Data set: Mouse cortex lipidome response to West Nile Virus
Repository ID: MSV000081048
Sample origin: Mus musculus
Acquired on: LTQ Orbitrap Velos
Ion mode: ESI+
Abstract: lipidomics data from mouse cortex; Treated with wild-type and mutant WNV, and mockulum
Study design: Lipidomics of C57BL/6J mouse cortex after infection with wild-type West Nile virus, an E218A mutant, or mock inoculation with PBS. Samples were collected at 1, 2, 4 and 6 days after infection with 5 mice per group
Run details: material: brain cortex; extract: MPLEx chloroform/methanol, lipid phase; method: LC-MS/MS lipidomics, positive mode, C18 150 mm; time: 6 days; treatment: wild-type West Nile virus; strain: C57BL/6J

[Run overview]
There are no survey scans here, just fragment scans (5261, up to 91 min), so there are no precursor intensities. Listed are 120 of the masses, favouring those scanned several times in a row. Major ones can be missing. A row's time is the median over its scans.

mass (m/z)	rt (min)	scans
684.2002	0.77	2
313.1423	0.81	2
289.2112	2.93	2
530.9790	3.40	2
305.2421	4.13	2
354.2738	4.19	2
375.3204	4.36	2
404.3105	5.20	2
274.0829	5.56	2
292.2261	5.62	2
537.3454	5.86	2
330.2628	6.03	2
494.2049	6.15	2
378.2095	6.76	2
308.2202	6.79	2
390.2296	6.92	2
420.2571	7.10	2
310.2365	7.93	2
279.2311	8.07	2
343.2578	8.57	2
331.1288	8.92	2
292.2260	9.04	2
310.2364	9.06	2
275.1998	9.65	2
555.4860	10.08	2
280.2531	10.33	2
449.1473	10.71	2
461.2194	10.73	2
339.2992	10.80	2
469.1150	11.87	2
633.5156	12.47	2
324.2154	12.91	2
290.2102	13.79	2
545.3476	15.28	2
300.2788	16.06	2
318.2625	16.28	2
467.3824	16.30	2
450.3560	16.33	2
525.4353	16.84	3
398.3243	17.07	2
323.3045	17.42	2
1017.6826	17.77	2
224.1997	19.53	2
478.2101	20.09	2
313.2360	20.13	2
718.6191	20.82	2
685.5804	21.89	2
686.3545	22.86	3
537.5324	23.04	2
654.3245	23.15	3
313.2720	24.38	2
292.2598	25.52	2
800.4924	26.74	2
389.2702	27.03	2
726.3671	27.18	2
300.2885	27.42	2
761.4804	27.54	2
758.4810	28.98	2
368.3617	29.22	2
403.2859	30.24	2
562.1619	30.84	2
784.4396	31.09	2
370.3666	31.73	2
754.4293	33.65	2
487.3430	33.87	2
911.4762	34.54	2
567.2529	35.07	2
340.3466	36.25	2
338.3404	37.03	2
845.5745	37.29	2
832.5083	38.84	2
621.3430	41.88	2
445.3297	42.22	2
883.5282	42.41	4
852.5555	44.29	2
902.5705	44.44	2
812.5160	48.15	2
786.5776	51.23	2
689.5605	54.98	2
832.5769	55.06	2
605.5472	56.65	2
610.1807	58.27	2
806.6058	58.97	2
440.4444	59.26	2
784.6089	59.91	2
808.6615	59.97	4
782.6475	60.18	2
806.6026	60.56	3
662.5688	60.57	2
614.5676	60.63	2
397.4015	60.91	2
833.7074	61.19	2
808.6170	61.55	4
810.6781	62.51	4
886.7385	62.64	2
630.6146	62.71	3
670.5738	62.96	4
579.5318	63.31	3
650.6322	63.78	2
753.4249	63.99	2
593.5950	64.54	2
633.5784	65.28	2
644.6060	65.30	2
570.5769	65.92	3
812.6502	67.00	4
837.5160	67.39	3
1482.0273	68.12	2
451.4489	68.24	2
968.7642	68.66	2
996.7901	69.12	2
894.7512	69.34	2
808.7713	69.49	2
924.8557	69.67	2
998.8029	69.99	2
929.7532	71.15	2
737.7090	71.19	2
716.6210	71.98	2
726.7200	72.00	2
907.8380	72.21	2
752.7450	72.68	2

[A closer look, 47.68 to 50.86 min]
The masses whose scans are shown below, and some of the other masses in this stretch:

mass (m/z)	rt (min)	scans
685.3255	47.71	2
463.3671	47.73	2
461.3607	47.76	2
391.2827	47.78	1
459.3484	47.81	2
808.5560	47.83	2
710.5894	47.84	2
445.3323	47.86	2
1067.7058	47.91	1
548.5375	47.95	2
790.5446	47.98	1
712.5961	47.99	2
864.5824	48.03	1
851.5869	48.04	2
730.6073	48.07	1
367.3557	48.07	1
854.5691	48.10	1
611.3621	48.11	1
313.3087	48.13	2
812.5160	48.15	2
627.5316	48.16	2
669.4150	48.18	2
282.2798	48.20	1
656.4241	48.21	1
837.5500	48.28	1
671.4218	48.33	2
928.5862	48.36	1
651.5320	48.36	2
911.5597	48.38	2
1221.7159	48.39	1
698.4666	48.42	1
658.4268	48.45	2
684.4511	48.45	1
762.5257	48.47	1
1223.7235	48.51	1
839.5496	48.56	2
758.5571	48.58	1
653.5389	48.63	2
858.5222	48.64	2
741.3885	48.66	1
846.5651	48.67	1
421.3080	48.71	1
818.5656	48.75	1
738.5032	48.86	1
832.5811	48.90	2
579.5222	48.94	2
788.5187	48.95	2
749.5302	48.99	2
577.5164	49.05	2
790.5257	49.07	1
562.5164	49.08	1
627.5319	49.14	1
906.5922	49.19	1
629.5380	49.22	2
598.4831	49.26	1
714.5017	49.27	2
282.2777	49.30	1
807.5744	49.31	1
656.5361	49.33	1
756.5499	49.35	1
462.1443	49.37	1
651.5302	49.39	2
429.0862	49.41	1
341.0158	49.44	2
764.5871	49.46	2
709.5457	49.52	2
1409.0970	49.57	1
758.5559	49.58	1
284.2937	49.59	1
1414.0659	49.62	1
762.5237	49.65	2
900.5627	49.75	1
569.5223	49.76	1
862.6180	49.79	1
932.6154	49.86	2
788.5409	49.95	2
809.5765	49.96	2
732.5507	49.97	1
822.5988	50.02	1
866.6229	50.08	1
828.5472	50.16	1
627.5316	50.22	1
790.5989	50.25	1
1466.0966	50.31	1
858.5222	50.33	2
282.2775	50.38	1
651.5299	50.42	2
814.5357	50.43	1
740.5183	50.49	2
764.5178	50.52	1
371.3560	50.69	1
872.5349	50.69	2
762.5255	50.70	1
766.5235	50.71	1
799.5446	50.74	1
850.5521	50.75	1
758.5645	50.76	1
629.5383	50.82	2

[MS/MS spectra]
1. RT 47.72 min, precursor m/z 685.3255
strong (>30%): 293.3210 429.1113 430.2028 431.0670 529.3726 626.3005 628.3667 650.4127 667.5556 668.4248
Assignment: Reads as siloxane background ion. This scan alone may not settle the call. Confidence 0.93.

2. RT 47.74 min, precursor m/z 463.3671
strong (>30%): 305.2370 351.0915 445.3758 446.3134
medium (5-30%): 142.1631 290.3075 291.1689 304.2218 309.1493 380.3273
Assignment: Ion formula probably C29H49O4+. What was isolated is the M+2 isotope of that ion.

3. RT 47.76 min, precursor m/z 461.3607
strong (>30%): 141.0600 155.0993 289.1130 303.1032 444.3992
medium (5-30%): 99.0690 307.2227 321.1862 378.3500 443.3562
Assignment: Composition C29H49O4+; not identified further. This scan alone may not settle the call. Much of the strong signal is not assigned to this ion.

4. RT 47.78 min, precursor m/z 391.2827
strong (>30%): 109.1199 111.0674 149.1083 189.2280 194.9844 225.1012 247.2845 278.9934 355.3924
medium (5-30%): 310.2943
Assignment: Ion formula probably C24H39O4+. This scan alone may not settle the call. Much of the strong signal is not assigned to this ion.

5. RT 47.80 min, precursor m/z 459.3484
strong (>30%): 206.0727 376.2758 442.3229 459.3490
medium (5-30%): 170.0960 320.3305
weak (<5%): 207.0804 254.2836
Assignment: Ion formula probably C29H48ClN2+. Confidence 0.50.
Fragment ions: 170.0960 C12H12N+; 206.0727 C12H13ClN+; 254.2836 C17H36N+; 320.3305 C22H42N+; 376.2758 C24H39ClN+; 442.3229 C29H45ClN+; 459.3490 C29H48ClN2+ (precursor)

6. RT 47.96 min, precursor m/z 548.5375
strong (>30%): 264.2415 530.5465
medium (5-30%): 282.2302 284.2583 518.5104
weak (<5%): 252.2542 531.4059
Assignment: Composition C36H70NO2+; not identified further. This scan alone may not settle the call. Much of the strong signal is not assigned to this ion.

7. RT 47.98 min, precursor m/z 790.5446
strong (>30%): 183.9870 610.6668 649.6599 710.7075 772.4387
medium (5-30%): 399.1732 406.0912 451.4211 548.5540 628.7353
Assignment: Ion formula probably C42H80NO10S+. This scan alone may not settle the call.

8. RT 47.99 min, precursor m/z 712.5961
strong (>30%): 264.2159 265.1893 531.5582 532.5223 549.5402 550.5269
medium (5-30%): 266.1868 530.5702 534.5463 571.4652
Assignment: Ion formula probably C42H80NO7+. What was isolated is the M+2 isotope of that ion.

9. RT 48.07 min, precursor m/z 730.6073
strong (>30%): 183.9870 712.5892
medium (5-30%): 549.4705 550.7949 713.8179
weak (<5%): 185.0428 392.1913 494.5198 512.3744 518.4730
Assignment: Ion formula probably C42H85NO6P+.

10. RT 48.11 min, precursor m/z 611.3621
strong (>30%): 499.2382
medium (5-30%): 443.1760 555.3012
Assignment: Ion formula probably C40H52O3P+. Confidence 0.66. Likely class: Benzene and substituted derivatives.
Structure candidates for C40H51O3P [M+H]+, most likely first: 10% CC(C)(C)c1ccc(OP(Oc2ccc(-c3ccccc3)cc2)Oc2ccc(C(C)(C)C)cc2C(C)(C)C)c(C(C)(C)C)c1 (in silico); 90% none of these
Fragment ions: 443.1760 C28H28O3P+; 499.2382 C32H36O3P+; 555.3012 C36H44O3P+

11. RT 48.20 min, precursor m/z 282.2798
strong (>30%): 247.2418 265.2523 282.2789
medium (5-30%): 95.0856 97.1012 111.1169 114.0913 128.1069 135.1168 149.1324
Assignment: Probably FA 18:1 amide, C18H35NO, as [M+H]+. Confidence 0.71.
Fragment ions: 95.0856 C7H11+; 97.1012 C7H13+; 111.1169 C8H15+; 114.0913 C6H12NO+; 128.1069 C7H14NO+; 135.1168 C10H15+; 149.1324 C11H17+; 247.2418 C18H31+; 265.2523 C18H33O+; 282.2789 C18H36NO+ (precursor)

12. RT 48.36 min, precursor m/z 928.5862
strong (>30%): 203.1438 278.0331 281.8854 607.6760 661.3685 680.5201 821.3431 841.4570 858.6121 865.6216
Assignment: Ion formula probably C49H87NO13P+.

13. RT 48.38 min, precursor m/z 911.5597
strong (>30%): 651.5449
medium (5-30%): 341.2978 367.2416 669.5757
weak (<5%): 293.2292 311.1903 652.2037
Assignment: Ion C49H84O13P+, likely [M+H]+ of C49H83O13P; structure open. Confidence 0.87. Likely class: Glycerophospholipids. This scan alone may not settle the call.
Fragment ions: 367.2416 C28H31+; 651.5449 C40H76O4P+

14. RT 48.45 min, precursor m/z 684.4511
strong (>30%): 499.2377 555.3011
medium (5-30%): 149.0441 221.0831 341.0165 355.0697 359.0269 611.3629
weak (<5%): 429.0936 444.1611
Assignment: Reads as siloxane background ion. Confidence 0.95.

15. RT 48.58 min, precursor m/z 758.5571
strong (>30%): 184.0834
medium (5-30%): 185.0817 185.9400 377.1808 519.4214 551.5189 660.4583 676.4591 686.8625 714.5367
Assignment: Ion formula probably C42H79NO8P+. What was isolated is the M+2 isotope of that ion.

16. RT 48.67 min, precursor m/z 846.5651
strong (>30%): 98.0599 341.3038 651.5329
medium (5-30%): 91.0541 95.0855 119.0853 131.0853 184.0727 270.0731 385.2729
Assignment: Small ions: 131.0853 C10H11+, 119.0853 C9H11+, 98.0599 C5H8NO+, 95.0855 C7H11+, 91.0541 C7H7+.

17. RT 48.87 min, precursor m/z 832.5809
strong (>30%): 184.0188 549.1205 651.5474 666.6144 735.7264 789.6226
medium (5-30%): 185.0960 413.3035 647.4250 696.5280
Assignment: Ion formula probably C48H83NO8P+. Much of the strong signal is not assigned to this ion.

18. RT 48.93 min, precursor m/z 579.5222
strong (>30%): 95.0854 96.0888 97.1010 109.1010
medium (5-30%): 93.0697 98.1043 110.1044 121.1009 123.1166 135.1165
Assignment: Small ions: 135.1165 C10H15+, 123.1166 C9H15+, 121.1009 C9H13+, 109.1010 C8H13+, 97.1010 C7H13+, 95.0854 C7H11+, 93.0697 C7H9+.

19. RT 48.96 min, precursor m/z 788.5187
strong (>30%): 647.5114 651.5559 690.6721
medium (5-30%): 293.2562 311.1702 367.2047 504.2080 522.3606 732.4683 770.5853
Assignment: Ion formula probably C45H75NO8P+.

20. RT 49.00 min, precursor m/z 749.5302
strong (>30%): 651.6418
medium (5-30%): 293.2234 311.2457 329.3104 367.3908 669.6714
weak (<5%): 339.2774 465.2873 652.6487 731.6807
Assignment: Ion formula probably C40H78O10P+. This scan alone may not settle the call. Much of the strong signal is not assigned to this ion.

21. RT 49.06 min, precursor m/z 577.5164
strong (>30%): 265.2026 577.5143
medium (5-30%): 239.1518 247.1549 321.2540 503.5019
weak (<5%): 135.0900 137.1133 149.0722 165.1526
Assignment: Composition C37H69O4+; not identified further. This scan alone may not settle the call.

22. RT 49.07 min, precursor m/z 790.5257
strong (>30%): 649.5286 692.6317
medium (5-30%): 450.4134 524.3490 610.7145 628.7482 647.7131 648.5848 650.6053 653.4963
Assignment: Ion formula probably C45H75NO8P+. What was isolated is the M+2 isotope of that ion.

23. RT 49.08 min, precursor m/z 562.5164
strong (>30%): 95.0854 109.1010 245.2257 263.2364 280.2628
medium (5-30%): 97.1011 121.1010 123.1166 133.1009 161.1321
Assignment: Ranked ion formulas (unconfirmed): C36H68NO3+, score 0.86. Under C36H68NO3+: fragments: 280.2628 C18H34NO+, 263.2364 C18H31O+, 245.2257 C18H29+, 161.1321 C12H17+, 133.1009 C10H13+, 123.1166 C9H15+, 121.1010 C9H13+, 109.1010 C8H13+, 97.1011 C7H13+, 95.0854 C7H11+.

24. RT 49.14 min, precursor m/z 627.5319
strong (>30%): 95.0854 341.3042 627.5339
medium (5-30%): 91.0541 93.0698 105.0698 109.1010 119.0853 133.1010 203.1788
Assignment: Ion formula probably C41H71O4+.
Fragment ions: 91.0541 C7H7+; 93.0698 C7H9+; 95.0854 C7H11+; 105.0698 C8H9+; 109.1010 C8H13+; 119.0853 C9H11+; 133.1010 C10H13+; 203.1788 C15H23+; 341.3042 C21H41O3+; 627.5339 C41H71O4+ (precursor)

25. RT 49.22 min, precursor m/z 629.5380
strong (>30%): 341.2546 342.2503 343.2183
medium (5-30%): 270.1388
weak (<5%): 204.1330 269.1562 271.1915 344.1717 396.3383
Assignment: Ion formula probably C41H71O4+. What was isolated is the M+2 isotope of that ion.

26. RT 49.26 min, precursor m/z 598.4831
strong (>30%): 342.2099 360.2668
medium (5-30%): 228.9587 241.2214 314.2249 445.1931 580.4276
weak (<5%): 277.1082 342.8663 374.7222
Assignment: Ranked ion formulas (unconfirmed): C35H68NO4S+, score 0.39.

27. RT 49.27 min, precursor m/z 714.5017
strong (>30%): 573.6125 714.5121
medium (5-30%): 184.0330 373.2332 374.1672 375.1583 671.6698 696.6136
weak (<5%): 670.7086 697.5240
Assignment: Ion formula probably C37H74NNaO8P+.

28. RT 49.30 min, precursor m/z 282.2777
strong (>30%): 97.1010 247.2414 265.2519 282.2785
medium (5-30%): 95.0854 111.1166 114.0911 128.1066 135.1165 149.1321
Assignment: A weak lead: FA 18:1 amide, C18H35NO, [M+H]+. Confidence 0.53.
Fragment ions: 95.0854 C7H11+; 97.1010 C7H13+; 111.1166 C8H15+; 114.0911 C6H12NO+; 128.1066 C7H14NO+; 135.1165 C10H15+; 149.1321 C11H17+; 247.2414 C18H31+; 265.2519 C18H33O+; 282.2785 C18H36NO+ (precursor)

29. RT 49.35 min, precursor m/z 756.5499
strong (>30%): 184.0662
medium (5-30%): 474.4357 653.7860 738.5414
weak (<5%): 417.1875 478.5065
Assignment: Composition C42H79NO8P+; not identified further. This scan alone may not settle the call.

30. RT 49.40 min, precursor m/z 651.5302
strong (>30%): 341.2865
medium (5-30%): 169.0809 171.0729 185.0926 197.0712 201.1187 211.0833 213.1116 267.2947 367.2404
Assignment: Composition C43H71O4+; not identified further. This scan alone may not settle the call.

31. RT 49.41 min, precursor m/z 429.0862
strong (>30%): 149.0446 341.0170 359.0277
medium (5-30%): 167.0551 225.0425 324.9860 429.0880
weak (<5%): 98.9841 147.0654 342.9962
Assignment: Reads as siloxane background ion. Confidence 0.95.

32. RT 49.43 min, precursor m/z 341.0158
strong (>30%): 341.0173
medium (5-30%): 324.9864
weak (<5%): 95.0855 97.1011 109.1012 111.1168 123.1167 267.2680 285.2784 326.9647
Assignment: Small ions: 123.1167 C9H15+, 109.1012 C8H13+, 97.1011 C7H13+, 95.0855 C7H11+.

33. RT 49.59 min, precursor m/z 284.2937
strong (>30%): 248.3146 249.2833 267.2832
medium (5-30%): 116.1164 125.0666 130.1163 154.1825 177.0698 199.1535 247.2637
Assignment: Composition C18H38NO+; not identified further.

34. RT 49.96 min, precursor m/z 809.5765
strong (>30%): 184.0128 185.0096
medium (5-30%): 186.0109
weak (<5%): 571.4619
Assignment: A weak lead: PE 40:6, C45H78NO8P, [M+NH4]+. Confidence 0.68.

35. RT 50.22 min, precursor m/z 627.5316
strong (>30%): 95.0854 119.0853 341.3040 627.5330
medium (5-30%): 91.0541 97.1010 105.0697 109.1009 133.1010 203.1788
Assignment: Ion formula probably C41H71O4+.
Fragment ions: 91.0541 C7H7+; 95.0854 C7H11+; 97.1010 C7H13+; 105.0697 C8H9+; 109.1009 C8H13+; 119.0853 C9H11+; 133.1010 C10H13+; 203.1788 C15H23+; 341.3040 C21H41O3+; 627.5330 C41H71O4+ (precursor)

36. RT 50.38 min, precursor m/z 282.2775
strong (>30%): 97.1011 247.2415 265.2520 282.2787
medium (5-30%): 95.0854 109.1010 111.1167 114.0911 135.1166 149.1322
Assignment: A weak lead: FA 18:1 amide, C18H35NO, [M+H]+. Confidence 0.53.
Fragment ions: 95.0854 C7H11+; 97.1011 C7H13+; 109.1010 C8H13+; 111.1167 C8H15+; 114.0911 C6H12NO+; 135.1166 C10H15+; 149.1322 C11H17+; 247.2415 C18H31+; 265.2520 C18H33O+; 282.2787 C18H36NO+ (precursor)

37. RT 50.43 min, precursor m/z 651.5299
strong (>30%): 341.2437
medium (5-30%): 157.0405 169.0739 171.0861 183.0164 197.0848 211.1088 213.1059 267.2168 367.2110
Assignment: Composition C43H71O4+; not identified further. This scan alone may not settle the call. Much of the strong signal is not assigned to this ion.

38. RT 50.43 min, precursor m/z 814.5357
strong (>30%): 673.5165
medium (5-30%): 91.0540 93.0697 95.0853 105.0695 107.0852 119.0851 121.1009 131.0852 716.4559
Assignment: Composition C47H77NO8P+; not identified further. Confidence 0.99. Likely class: Glycerophospholipids.
Fragment ions: 91.0540 C7H7+; 93.0697 C7H9+; 95.0853 C7H11+; 105.0695 C8H9+; 107.0852 C8H11+; 119.0851 C9H11+; 121.1009 C9H13+; 131.0852 C10H11+; 716.4559 C45H65O5P+•

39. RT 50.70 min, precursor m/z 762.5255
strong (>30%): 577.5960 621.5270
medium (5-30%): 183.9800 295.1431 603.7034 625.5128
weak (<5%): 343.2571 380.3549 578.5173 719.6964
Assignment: Ion formula probably C40H77NO10P+.

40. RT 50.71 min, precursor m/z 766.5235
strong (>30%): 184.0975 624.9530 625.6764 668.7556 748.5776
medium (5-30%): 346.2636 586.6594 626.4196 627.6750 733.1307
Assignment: Ion formula probably C43H75NO8P+. What was isolated is the M+2 isotope of that ion.

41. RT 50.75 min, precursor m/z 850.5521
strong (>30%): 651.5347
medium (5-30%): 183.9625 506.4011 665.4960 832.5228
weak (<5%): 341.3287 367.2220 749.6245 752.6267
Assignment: Ion formula probably C45H82NNaO10P+. Another ion of the same compound would help confirm this. Confidence 0.55.
Fragment ions: 651.5347 C43H71O4+

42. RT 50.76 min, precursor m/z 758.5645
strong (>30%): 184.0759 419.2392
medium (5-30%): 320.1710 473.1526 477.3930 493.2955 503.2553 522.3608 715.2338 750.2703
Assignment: Ion C42H81NO8P+, likely [M+H]+ of C42H80NO8P; structure open.

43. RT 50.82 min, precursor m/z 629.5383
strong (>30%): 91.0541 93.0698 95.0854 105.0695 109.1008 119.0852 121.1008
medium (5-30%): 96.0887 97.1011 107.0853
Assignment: Ion formula probably C41H71O4+.

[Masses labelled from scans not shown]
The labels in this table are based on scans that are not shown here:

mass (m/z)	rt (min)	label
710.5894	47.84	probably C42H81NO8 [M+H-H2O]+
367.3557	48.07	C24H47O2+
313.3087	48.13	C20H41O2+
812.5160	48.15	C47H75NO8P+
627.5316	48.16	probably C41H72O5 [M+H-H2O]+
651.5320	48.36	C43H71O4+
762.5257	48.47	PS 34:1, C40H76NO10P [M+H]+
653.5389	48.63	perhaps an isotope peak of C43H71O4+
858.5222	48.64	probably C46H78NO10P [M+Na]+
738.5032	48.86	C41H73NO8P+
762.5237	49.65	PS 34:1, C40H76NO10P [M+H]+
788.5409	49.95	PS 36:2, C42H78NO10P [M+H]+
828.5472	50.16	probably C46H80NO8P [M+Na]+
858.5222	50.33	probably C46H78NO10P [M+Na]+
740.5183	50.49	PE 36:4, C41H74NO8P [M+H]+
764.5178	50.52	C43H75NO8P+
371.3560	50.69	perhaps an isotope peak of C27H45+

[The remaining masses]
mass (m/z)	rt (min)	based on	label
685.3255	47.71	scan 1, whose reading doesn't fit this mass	unknown
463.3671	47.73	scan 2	perhaps an isotope peak of C29H49O4+
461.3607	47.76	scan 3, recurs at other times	probably C29H49O4+ (the spectrum may be mixed) (perhaps background, or a peak's tail)
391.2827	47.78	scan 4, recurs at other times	tentatively C24H39O4+ (the spectrum may be mixed) (perhaps background, or a peak's tail)
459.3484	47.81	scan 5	tentatively C29H48ClN2+
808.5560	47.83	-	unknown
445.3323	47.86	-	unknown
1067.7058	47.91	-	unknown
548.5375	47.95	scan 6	probably C36H70NO2+ (the spectrum may be mixed)
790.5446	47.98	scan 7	tentatively C42H80NO10S+
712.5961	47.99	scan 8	perhaps an isotope peak of C42H80NO7+
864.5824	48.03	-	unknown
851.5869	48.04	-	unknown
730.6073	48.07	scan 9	tentatively C42H85NO6P+
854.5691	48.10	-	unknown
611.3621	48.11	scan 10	tentatively C40H52O3P+
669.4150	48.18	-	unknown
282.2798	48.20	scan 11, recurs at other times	likely FA 18:1 amide, C18H35NO [M+H]+, usually a lab contaminant (perhaps background, or a peak's tail)
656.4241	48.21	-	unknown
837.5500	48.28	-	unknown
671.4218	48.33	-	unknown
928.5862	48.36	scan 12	tentatively C49H87NO13P+
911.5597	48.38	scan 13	probably C49H83O13P [M+H]+
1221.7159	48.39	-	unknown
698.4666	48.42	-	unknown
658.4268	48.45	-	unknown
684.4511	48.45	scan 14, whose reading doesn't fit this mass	unknown
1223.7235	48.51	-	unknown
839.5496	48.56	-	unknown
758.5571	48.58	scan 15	perhaps an isotope peak of C42H79NO8P+
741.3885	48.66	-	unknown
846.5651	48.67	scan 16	unknown
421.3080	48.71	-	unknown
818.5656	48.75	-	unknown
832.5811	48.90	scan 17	tentatively C48H83NO8P+ (the spectrum may be mixed)
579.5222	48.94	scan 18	unknown
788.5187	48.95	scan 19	tentatively C45H75NO8P+
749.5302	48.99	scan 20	tentatively C40H78O10P+ (the spectrum may be mixed)
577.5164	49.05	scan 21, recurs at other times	probably C37H69O4+ (perhaps background, or a peak's tail)
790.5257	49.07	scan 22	perhaps an isotope peak of C45H75NO8P+
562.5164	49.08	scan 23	unknown
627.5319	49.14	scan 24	tentatively C41H71O4+
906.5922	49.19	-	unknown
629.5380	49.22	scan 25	perhaps an isotope peak of C41H71O4+
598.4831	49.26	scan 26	unknown
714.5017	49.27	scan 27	tentatively C37H74NNaO8P+
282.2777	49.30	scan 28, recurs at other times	tentatively FA 18:1 amide, C18H35NO [M+H]+, usually a lab contaminant (perhaps background, or a peak's tail)
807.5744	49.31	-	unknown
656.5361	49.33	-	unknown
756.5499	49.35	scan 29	probably C42H79NO8P+
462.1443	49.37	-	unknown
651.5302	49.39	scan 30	probably C43H71O4+
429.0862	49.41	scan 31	probably a siloxane background ion
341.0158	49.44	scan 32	unknown
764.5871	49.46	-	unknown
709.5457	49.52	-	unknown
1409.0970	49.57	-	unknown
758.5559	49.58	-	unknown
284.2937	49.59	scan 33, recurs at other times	probably C18H38NO+ (perhaps background, or a peak's tail)
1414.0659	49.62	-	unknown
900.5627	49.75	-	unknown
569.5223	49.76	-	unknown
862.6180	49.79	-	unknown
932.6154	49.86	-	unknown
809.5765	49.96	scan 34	tentatively PE 40:6, C45H78NO8P [M+NH4]+
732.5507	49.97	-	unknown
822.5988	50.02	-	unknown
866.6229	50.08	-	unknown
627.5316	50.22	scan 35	tentatively C41H71O4+
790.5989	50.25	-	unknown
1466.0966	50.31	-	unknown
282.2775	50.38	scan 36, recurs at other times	tentatively FA 18:1 amide, C18H35NO [M+H]+, usually a lab contaminant (perhaps background, or a peak's tail)
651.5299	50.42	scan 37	probably C43H71O4+ (the spectrum may be mixed)
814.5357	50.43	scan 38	C47H77NO8P+
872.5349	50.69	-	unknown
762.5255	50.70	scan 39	tentatively C40H77NO10P+
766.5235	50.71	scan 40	perhaps an isotope peak of C43H75NO8P+
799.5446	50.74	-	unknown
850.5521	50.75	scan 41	tentatively C45H82NNaO10P+
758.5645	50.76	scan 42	probably C42H80NO8P [M+H]+
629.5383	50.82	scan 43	perhaps an isotope peak of C41H71O4+